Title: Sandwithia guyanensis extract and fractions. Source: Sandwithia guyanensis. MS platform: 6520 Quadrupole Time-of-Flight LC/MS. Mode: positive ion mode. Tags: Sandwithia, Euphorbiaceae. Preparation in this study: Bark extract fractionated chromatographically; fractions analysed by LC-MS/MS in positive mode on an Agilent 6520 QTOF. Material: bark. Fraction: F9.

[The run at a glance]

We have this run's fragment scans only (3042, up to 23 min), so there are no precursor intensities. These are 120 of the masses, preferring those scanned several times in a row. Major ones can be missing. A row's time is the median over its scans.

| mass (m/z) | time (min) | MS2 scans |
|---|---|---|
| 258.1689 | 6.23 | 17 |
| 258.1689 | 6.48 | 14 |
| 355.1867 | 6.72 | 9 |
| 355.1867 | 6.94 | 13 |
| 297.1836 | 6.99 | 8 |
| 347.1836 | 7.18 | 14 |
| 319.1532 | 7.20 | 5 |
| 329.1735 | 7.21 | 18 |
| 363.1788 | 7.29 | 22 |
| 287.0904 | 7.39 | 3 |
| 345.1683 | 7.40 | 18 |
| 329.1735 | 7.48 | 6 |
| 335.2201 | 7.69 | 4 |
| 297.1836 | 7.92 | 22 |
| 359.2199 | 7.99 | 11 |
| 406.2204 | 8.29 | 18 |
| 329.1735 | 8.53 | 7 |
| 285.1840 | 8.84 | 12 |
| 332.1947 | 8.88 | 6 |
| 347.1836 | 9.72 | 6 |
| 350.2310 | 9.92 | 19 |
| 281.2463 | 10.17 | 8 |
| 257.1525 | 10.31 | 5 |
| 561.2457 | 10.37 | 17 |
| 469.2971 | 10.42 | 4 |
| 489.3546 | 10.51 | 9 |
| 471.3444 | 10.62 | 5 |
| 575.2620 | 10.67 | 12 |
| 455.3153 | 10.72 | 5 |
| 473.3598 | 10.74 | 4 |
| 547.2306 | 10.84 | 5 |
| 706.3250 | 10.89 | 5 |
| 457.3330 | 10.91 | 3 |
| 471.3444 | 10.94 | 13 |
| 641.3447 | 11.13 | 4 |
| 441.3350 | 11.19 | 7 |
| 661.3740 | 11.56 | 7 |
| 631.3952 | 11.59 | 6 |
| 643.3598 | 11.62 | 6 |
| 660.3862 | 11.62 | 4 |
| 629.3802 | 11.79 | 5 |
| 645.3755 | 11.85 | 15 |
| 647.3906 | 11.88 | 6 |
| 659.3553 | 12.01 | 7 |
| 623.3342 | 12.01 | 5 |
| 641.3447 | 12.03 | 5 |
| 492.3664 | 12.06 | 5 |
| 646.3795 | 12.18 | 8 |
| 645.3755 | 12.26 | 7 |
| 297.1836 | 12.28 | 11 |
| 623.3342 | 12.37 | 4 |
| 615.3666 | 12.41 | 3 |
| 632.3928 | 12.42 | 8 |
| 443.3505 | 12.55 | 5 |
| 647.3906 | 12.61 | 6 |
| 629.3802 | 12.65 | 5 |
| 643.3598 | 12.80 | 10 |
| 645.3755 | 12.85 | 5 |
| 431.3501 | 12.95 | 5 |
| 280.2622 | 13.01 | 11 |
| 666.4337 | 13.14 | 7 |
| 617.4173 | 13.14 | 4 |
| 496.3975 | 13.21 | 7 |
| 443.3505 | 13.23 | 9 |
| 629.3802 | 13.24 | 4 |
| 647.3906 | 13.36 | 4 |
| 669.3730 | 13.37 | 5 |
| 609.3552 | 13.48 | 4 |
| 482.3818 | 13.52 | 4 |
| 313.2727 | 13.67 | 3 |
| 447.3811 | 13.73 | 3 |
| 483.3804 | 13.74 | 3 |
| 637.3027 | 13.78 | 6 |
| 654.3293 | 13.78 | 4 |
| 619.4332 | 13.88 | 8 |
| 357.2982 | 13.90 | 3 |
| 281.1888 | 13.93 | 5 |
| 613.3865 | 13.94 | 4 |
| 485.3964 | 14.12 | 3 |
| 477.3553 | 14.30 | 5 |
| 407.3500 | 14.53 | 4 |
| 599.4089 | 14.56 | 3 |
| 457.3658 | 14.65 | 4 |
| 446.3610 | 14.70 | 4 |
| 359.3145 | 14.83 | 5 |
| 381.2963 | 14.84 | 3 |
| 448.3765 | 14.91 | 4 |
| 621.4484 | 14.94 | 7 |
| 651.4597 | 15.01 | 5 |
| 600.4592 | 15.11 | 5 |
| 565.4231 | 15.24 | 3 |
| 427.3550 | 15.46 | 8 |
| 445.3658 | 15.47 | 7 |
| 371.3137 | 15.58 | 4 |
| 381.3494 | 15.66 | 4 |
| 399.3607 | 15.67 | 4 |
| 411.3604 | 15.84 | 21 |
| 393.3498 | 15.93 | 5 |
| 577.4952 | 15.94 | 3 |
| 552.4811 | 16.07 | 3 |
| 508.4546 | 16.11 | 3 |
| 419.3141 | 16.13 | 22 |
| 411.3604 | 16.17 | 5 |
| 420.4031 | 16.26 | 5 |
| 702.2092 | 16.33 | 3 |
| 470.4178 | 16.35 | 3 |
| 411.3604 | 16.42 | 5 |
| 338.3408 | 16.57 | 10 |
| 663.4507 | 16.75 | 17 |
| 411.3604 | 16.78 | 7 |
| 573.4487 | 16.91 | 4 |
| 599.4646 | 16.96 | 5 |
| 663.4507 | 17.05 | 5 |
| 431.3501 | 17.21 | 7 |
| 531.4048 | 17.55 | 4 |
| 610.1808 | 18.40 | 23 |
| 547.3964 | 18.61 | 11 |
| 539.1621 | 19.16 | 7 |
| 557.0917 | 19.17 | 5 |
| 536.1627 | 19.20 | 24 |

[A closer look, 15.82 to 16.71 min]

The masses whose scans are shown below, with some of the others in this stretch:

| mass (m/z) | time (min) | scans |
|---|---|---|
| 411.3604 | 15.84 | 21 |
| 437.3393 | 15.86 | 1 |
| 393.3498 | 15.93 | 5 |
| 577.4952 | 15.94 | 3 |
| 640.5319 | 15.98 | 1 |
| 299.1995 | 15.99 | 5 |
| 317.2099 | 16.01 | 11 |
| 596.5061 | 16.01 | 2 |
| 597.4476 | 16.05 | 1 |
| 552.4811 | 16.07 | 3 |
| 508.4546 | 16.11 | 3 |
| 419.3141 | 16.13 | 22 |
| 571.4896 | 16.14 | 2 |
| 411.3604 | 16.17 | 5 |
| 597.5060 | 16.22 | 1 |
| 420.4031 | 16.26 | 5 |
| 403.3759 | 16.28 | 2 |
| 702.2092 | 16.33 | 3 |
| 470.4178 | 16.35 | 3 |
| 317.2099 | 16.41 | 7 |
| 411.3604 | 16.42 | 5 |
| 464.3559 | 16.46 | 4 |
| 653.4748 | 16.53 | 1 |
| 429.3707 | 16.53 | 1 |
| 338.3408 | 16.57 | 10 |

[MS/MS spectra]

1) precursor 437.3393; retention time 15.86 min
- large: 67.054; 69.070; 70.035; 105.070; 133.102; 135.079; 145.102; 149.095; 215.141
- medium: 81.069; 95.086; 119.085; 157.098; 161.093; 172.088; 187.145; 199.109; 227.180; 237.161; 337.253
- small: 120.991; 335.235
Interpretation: Best ion formula, uncertain: C30H45O2+.

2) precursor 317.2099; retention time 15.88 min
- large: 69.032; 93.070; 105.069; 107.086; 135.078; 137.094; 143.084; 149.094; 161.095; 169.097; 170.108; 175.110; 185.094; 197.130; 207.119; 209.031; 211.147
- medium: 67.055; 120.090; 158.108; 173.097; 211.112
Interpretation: Ion C20H29O3+, likely [M+H]+ of C20H28O3; structure open.

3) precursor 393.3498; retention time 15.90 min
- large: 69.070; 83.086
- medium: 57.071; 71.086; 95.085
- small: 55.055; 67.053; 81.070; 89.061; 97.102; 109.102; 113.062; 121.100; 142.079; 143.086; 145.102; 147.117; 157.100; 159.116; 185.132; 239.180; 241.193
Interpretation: Best ion formula, uncertain: C29H45+. (p = 0.83).
Peaks:
  55.055: C4H7+
  57.071: C4H9+
  69.070: C5H9+
  71.086: C5H11+
  81.070: C6H9+
  83.086: C6H11+
  95.085: C7H11+
  97.102: C7H13+
  143.086: C11H11+
  145.102: C11H13+
  239.180: C18H23+
Possible structures (probability):
  7alpha-Hydroxystigmasterol, CCC(C=CC(C)C1CCC2C3C(O)C=C4CC(O)CCC4(C)C3CCC12C)C(C)C as [M+H-2H2O]+, p=8%
  CCC(C=CC(C)C1CCC2C3C=CC4=CC=CCC4(C)C3CCC12C)C(C)C as [M+H]+, p=5%
  CCC(C=CC(C)C1CCC2C3CC=C4CC(O)CC(O)C4(C)C3CCC12C)C(C)C as [M+H-2H2O]+, p=5%
  not listed, p=82%

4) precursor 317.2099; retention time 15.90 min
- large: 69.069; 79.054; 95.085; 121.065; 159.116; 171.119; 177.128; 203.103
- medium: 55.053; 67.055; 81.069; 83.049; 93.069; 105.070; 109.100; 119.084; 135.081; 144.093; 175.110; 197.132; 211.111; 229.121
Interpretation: Ion C20H29O3+, likely [M+H]+ of C20H28O3; structure open. (p = 1.00).
Peaks:
  67.055: C5H7+
  69.069: C5H9+
  79.054: C6H7+
  81.069: C6H9+
  83.049: C5H7O+
  93.069: C7H9+
  95.085: C7H11+
  105.070: C8H9+
  109.100: C8H13+
  121.065: C8H9O+
  135.081: C9H11O+
  144.093: C11H12+•
  159.116: C12H15+
  177.128: C12H17O+
  197.132: C15H17+
  229.121: C15H17O2+ (loss of C5H12O)
Possible structures for C20H28O3 [M+H]+ (probability):
  Cafestol, CC12CCc3occc3C1CCC13CC(CCC12)C(O)(CO)C3, p=16%
  Hardwickic acid, CC1CCC2(C)C(C(=O)O)=CCCC2C1(C)CCc1ccoc1, p=7%
  not listed, p=77%

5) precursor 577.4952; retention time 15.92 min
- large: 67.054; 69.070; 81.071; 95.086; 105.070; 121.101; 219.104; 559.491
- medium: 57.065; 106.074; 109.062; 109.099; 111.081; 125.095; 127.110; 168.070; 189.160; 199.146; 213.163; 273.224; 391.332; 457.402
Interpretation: Best ion formula, uncertain: C40H65O2+.

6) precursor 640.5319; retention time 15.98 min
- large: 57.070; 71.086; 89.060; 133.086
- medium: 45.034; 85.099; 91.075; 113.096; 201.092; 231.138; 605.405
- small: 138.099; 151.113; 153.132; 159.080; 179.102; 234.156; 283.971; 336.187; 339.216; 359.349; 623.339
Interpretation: [M+NH4]+ of C34H70O9; a weak lead is CCCCCCCCCCCCCCCCCCOCCOCCOCCOCCOCCOCCOCCOCCO or something close to it. (p = 0.69).
Peaks:
  45.034: C2H5O+
  57.070: C4H9+
  71.086: C5H11+
  91.075: C4H11O2+
  113.096: C7H13O+
  159.080: C11H11O+
  201.092: C13H13O2+
  231.138: C15H19O2+
  339.216: C19H31O5+

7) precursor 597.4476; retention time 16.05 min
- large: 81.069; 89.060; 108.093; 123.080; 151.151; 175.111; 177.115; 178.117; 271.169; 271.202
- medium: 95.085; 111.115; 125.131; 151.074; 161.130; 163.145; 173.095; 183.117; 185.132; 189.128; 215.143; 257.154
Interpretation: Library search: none. No confident formula. Low-mass fragments fit 89.060 C4H9O2+.

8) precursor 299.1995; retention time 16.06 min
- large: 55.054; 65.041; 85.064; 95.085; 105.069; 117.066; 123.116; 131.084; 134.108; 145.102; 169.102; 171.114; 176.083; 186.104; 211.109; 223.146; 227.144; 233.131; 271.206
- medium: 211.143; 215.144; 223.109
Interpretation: Ion formula C20H27O2+; adduct and structure open.

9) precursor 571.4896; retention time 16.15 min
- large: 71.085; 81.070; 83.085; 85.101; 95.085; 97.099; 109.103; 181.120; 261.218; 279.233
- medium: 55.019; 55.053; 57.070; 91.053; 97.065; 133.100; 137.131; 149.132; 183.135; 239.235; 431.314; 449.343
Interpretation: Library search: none. No confident formula. Low-mass fragments fit 97.065 C6H9O+, 95.085 C7H11+, 85.101 C6H13+, 83.085 C6H11+, 81.070 C6H9+, 71.085 C5H11+, 57.070 C4H9+.

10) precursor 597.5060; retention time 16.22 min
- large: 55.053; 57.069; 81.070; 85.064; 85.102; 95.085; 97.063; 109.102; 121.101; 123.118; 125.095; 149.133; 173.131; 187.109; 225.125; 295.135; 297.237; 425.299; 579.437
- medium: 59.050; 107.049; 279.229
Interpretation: Best ion formula, uncertain: C36H69O6+. (p = 0.57).
Peaks:
  55.053: C4H7+
  57.069: C4H9+
  59.050: C3H7O+
  81.070: C6H9+
  85.064: C5H9O+
  85.102: C6H13+
  95.085: C7H11+
  107.049: C7H7O+
  121.101: C9H13+
  123.118: C9H15+
  125.095: C8H13O+
  149.133: C11H17+

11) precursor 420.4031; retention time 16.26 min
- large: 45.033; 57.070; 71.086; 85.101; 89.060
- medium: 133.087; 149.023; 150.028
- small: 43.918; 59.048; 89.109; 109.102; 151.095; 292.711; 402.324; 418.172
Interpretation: [M+NH4]+ of C24H50O4; a weak lead is 2-[2-(2-octadecoxyethoxy)ethoxy]ethanol, CCCCCCCCCCCCCCCCCCOCCOCCOCCO or something close to it. (p = 0.59). Class: Organooxygen compounds.
Peaks:
  45.033: C2H5O+
  57.070: C4H9+
  71.086: C5H11+
  85.101: C6H13+

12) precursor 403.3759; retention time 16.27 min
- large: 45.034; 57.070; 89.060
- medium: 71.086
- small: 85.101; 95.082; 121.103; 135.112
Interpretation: Elutes with scan 11, and together they fit one molecule, C24H50O4, as [M+NH4]+ there and [M+H]+ here. That would make the ion C24H51O4+.
Peaks:
  45.034: C2H5O+
  57.070: C4H9+
  71.086: C5H11+
Possible structures for C24H50O4 [M+H]+ (probability):
  2-[2-(2-octadecoxyethoxy)ethoxy]ethanol, CCCCCCCCCCCCCCCCCCOCCOCCOCCO, p=48%
  not listed, p=52%

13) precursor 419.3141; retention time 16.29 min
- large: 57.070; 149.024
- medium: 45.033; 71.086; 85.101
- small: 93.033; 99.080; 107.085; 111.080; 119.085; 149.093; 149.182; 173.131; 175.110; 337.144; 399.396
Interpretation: The ion is best explained as C26H43O4+.
Peaks:
  45.033: C2H5O+
  57.070: C4H9+
  71.086: C5H11+
  85.101: C6H13+
  93.033: C6H5O+
  111.080: C7H11O+
  119.085: C9H11+
  149.024: C8H5O3+

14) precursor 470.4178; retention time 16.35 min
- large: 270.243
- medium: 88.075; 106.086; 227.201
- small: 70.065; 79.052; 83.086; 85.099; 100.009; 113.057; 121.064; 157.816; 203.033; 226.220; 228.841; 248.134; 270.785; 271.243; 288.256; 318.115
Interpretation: Ion C28H56NO4+, likely [M+H]+ of C28H55NO4; structure open. (p = 0.95). Class: Fatty Acyls.
Peaks:
  88.075: C4H10NO+
  106.086: C4H12NO2+
  227.201: C14H27O2+
  270.243: C16H32NO2+
Possible structures for C28H55NO4 [M+H]+ (probability):
  2-[dodecanoyl(2-hydroxyethyl)amino]ethyl dodecanoate, CCCCCCCCCCCC(=O)OCCN(CCO)C(=O)CCCCCCCCCCC, p=43%
  2-(2-dodecanoyloxyethylamino)ethyl dodecanoate, CCCCCCCCCCCC(=O)OCCNCCOC(=O)CCCCCCCCCCC, p=8%
  not listed, p=49%

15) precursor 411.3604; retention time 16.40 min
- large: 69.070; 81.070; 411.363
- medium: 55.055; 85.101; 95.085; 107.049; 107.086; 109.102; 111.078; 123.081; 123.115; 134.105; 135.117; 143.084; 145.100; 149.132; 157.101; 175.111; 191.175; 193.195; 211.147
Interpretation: Ion formula C29H47O+; adduct and structure open. (p = 0.94). Class: Steroids and steroid derivatives.
Peaks:
  55.055: C4H7+
  69.070: C5H9+
  81.070: C6H9+
  85.101: C6H13+
  107.049: C7H7O+
  107.086: C8H11+
  109.102: C8H13+
  123.081: C8H11O+
  135.117: C10H15+
  149.132: C11H17+
  157.101: C12H13+
  175.111: C12H15O+
  193.195: C14H25+
  211.147: C16H19+
  411.363: C29H47O+ (precursor)
Possible structures for C29H46O [M+H]+ (probability):
  CCC(C=CC(C)C1CCC2C3CC(=O)C4CC=CCC4(C)C3CCC12C)C(C)C, p=13%
  CCC(C=CC(C)C1CCC2C3CC(=O)C45CC4CCC5(C)C3CCC12C)C(C)C, p=8%
  CCC(C=CC(C)C1CCC2C3CC(=O)C4=CCCCC4(C)C3CCC12C)C(C)C, p=6%
  CCC(C=CC(C)C1CCC2C3CC=C4CC(=O)CCC4(C)C3CCC12C)C(C)C, p=4%
  CC1=CC2CCC3(C)C4CCC5(C)C(C(C)CCCC(C)C)CCC5C4CC23C1=O, p=3%
  not listed, p=66%

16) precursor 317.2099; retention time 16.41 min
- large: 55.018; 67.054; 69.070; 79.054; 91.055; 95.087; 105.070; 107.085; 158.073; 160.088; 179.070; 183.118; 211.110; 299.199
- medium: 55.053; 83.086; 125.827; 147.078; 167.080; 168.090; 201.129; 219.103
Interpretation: Ion formula C20H29O3+; adduct and structure open. (p = 0.99).
Peaks:
  55.018: C3H3O+
  67.054: C5H7+
  69.070: C5H9+
  79.054: C6H7+
  83.086: C6H11+
  91.055: C7H7+
  105.070: C8H9+
  107.085: C8H11+
  158.073: C11H10O+•
  160.088: C11H12O+•
  179.070: C10H11O3+
  183.118: C14H15+

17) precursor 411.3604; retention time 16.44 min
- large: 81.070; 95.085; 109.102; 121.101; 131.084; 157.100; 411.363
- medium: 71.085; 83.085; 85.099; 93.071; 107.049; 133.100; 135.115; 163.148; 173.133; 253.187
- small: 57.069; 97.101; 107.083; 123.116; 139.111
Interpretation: Ion formula C29H47O+; adduct and structure open. (p = 0.92). Class: Steroids and steroid derivatives.
Peaks:
  57.069: C4H9+
  71.085: C5H11+
  81.070: C6H9+
  83.085: C6H11+
  93.071: C7H9+
  95.085: C7H11+
  97.101: C7H13+
  107.049: C7H7O+
  109.102: C8H13+
  121.101: C9H13+
  123.116: C9H15+
  139.111: C9H15O+
  163.148: C12H19+
  173.133: C13H17+
  411.363: C29H47O+ (precursor)

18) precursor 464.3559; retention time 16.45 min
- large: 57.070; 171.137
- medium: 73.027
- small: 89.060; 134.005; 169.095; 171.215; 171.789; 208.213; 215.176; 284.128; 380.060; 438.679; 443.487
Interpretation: Best structure, with high confidence: Tetraethylene glycol di(2-ethylhexanoate), CCCCC(CC)C(=O)OCCOCCOCCOCCOC(=O)C(CC)CCCC (C24H46O7, [M+NH4]+). (p = 0.90). Class: Fatty Acyls.
Peaks:
  57.070: C4H9+
  171.137: C10H19O2+
Possible structures for C24H46O7 [M+NH4]+ (probability):
  Tetraethylene glycol di(2-ethylhexanoate), CCCCC(CC)C(=O)OCCOCCOCCOCCOC(=O)C(CC)CCCC, p=90%
  not listed, p=10%

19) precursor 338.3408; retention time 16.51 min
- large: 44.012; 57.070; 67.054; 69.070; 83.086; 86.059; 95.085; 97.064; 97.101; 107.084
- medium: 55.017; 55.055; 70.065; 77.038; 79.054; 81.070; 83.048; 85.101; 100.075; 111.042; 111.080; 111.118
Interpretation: A weak lead: FA 22:1 amide, C22H43NO, [M+H]+. (p = 0.54).
Peaks:
  44.012: CH2NO+
  55.017: C3H3O+
  55.055: C4H7+
  57.070: C4H9+
  67.054: C5H7+
  69.070: C5H9+
  70.065: C4H8N+
  77.038: C6H5+
  79.054: C6H7+
  81.070: C6H9+
  83.086: C6H11+
  85.101: C6H13+
  86.059: C4H8NO+
  95.085: C7H11+
  97.064: C6H9O+
  97.101: C7H13+
  111.080: C7H11O+

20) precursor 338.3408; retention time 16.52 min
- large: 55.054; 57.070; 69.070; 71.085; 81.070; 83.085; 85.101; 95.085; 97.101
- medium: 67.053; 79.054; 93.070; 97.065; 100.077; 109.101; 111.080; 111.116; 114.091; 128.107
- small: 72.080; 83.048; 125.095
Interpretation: C22H43NO, seen as [M+H]+: FA 22:1 amide. Belongs to fatty acid amide.
Peaks:
  55.054: C4H7+
  57.070: C4H9+
  67.053: C5H7+
  69.070: C5H9+
  71.085: C5H11+
  81.070: C6H9+
  83.085: C6H11+
  85.101: C6H13+
  93.070: C7H9+
  95.085: C7H11+
  97.065: C6H9O+
  97.101: C7H13+
  100.077: C5H10NO+
  109.101: C8H13+
  111.080: C7H11O+
  114.091: C6H12NO+
  128.107: C7H14NO+

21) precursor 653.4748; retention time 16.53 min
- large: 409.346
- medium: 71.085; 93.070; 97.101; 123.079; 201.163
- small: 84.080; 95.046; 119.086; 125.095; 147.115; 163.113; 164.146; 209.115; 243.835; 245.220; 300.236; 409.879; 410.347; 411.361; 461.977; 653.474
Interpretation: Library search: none. No confident formula. Low-mass fragments fit 119.086 C9H11+, 97.101 C7H13+, 93.070 C7H9+, 84.080 C5H10N+, 71.085 C5H11+.

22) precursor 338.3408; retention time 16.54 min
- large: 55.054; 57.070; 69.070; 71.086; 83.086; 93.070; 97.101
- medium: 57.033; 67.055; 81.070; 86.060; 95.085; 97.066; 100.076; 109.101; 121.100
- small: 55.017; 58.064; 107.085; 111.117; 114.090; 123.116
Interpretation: [M+H]+ of C22H43NO. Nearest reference: FA 22:1 amide; the fit is partial. Class: fatty acid amide.
Peaks:
  55.054: C4H7+
  57.033: C3H5O+
  57.070: C4H9+
  67.055: C5H7+
  69.070: C5H9+
  71.086: C5H11+
  81.070: C6H9+
  83.086: C6H11+
  86.060: C4H8NO+
  93.070: C7H9+
  95.085: C7H11+
  97.066: C6H9O+
  97.101: C7H13+
  100.076: C5H10NO+
  107.085: C8H11+
  109.101: C8H13+
  111.117: C8H15+
  121.100: C9H13+

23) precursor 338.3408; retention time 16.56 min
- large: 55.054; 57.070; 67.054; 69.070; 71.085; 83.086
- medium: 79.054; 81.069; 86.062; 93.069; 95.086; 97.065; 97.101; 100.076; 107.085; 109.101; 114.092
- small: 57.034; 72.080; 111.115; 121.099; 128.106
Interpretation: Ion C22H44NO+, likely [M+H]+ of C22H43NO; structure open. (p = 0.96). Class: Fatty Acyls.
Peaks:
  55.054: C4H7+
  57.034: C3H5O+
  57.070: C4H9+
  67.054: C5H7+
  69.070: C5H9+
  71.085: C5H11+
  72.080: C4H10N+
  79.054: C6H7+
  81.069: C6H9+
  83.086: C6H11+
  93.069: C7H9+
  95.086: C7H11+
  97.065: C6H9O+
  97.101: C7H13+
  100.076: C5H10NO+
  107.085: C8H11+
  109.101: C8H13+
  114.092: C6H12NO+

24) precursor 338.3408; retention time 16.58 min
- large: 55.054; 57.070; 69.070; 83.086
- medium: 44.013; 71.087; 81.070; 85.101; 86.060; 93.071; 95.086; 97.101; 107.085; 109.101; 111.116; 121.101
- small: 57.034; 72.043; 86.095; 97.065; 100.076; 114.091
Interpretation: Ion C22H44NO+, likely [M+H]+ of C22H43NO; structure open. (p = 0.96). Class: Fatty Acyls.
Peaks:
  44.013: CH2NO+
  55.054: C4H7+
  57.034: C3H5O+
  57.070: C4H9+
  69.070: C5H9+
  71.087: C5H11+
  81.070: C6H9+
  83.086: C6H11+
  85.101: C6H13+
  86.060: C4H8NO+
  93.071: C7H9+
  95.086: C7H11+
  97.065: C6H9O+
  97.101: C7H13+
  100.076: C5H10NO+
  107.085: C8H11+
  109.101: C8H13+
  111.116: C8H15+
  114.091: C6H12NO+
  121.101: C9H13+

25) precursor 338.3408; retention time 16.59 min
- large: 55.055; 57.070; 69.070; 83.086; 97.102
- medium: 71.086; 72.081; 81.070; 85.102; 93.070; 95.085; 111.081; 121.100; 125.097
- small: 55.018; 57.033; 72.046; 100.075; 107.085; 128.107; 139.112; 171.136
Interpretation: Ion C22H44NO+, likely [M+H]+ of C22H43NO; structure open. (p = 0.94). Class: Fatty Acyls.
Peaks:
  55.018: C3H3O+
  55.055: C4H7+
  57.033: C3H5O+
  57.070: C4H9+
  69.070: C5H9+
  71.086: C5H11+
  72.081: C4H10N+
  81.070: C6H9+
  83.086: C6H11+
  85.102: C6H13+
  93.070: C7H9+
  95.085: C7H11+
  97.102: C7H13+
  100.075: C5H10NO+
  107.085: C8H11+
  111.081: C7H11O+
  121.100: C9H13+
  125.097: C8H13O+
  128.107: C7H14NO+
  139.112: C9H15O+

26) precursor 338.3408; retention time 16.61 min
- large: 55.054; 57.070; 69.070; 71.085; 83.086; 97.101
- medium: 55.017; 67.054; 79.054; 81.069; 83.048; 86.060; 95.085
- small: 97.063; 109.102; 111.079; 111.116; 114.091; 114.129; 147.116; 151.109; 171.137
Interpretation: Ion C22H44NO+, likely [M+H]+ of C22H43NO; structure open. (p = 0.94). Class: Fatty Acyls.
Peaks:
  55.017: C3H3O+
  55.054: C4H7+
  57.070: C4H9+
  67.054: C5H7+
  69.070: C5H9+
  71.085: C5H11+
  79.054: C6H7+
  81.069: C6H9+
  83.086: C6H11+
  86.060: C4H8NO+
  95.085: C7H11+
  97.101: C7H13+
  111.116: C8H15+
  114.091: C6H12NO+

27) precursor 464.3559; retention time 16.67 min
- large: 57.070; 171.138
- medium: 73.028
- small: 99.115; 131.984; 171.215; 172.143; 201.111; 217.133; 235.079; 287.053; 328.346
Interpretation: Best structure, with high confidence: Tetraethylene glycol di(2-ethylhexanoate), CCCCC(CC)C(=O)OCCOCCOCCOCCOC(=O)C(CC)CCCC (C24H46O7, [M+NH4]+). (p = 0.91). Class: Fatty Acyls.
Peaks:
  57.070: C4H9+
  73.028: C3H5O2+
  171.138: C10H19O2+
Possible structures for C24H46O7 [M+NH4]+ (probability):
  Tetraethylene glycol di(2-ethylhexanoate), CCCCC(CC)C(=O)OCCOCCOCCOCCOC(=O)C(CC)CCCC, p=91%
  not listed, p=9%

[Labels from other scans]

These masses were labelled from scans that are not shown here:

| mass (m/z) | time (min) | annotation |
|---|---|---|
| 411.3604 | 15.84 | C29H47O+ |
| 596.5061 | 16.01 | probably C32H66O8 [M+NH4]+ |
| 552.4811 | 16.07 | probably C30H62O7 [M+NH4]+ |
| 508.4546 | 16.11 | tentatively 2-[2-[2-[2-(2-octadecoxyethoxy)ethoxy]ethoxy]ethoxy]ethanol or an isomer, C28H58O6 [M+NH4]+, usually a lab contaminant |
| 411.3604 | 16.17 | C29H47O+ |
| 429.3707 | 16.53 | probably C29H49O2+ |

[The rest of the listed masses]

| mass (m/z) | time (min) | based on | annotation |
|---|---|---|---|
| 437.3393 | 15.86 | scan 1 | tentatively C30H45O2+ |
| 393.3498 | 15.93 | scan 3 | tentatively C29H45+ |
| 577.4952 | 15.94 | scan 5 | tentatively C40H65O2+ |
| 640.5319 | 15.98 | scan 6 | tentatively CCCCCCCCCCCCCCCCCCOCCOCCOCCOCCOCCOCCOCCOCCO or an isomer, C34H70O9 [M+NH4]+, usually a lab contaminant |
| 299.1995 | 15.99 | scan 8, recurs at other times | probably C20H27O2+ (perhaps background, or a peak's tail) |
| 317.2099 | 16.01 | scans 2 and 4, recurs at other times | probably C20H28O3 [M+H]+ (perhaps background, or a peak's tail) |
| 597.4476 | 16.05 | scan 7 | unassigned |
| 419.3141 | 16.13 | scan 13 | C26H43O4+ |
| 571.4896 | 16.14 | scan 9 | unassigned |
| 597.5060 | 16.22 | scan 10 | tentatively C36H69O6+ |
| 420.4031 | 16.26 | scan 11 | tentatively 2-[2-(2-octadecoxyethoxy)ethoxy]ethanol or an isomer, C24H50O4 [M+NH4]+, usually a lab contaminant |
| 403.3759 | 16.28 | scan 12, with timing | probably [M+H]+ of the molecule that gives 420.4031 (tentatively 2-[2-(2-octadecoxyethoxy)ethoxy]ethanol or an isomer), usually a lab contaminant |
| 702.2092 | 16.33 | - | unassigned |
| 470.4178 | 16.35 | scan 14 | probably C28H55NO4 [M+H]+ |
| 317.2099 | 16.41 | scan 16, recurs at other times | C20H29O3+ (perhaps background, or a peak's tail) |
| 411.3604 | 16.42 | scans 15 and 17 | C29H47O+ |
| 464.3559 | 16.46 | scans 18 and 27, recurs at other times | Tetraethylene glycol di(2-ethylhexanoate), C24H46O7 [M+NH4]+, usually a lab contaminant (perhaps background, or a peak's tail) |
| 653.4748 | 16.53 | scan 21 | unassigned |
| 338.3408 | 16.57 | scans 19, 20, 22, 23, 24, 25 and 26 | putatively FA 22:1 amide, C22H43NO [M+H]+, usually a lab contaminant |

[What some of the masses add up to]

- At 16.26 min, 2 masses probably come from one molecule, tentatively 2-[2-(2-octadecoxyethoxy)ethoxy]ethanol or an isomer (C24H50O4), usually a lab contaminant: 420.4031 [M+NH4]+ and 403.3759 [M+H]+.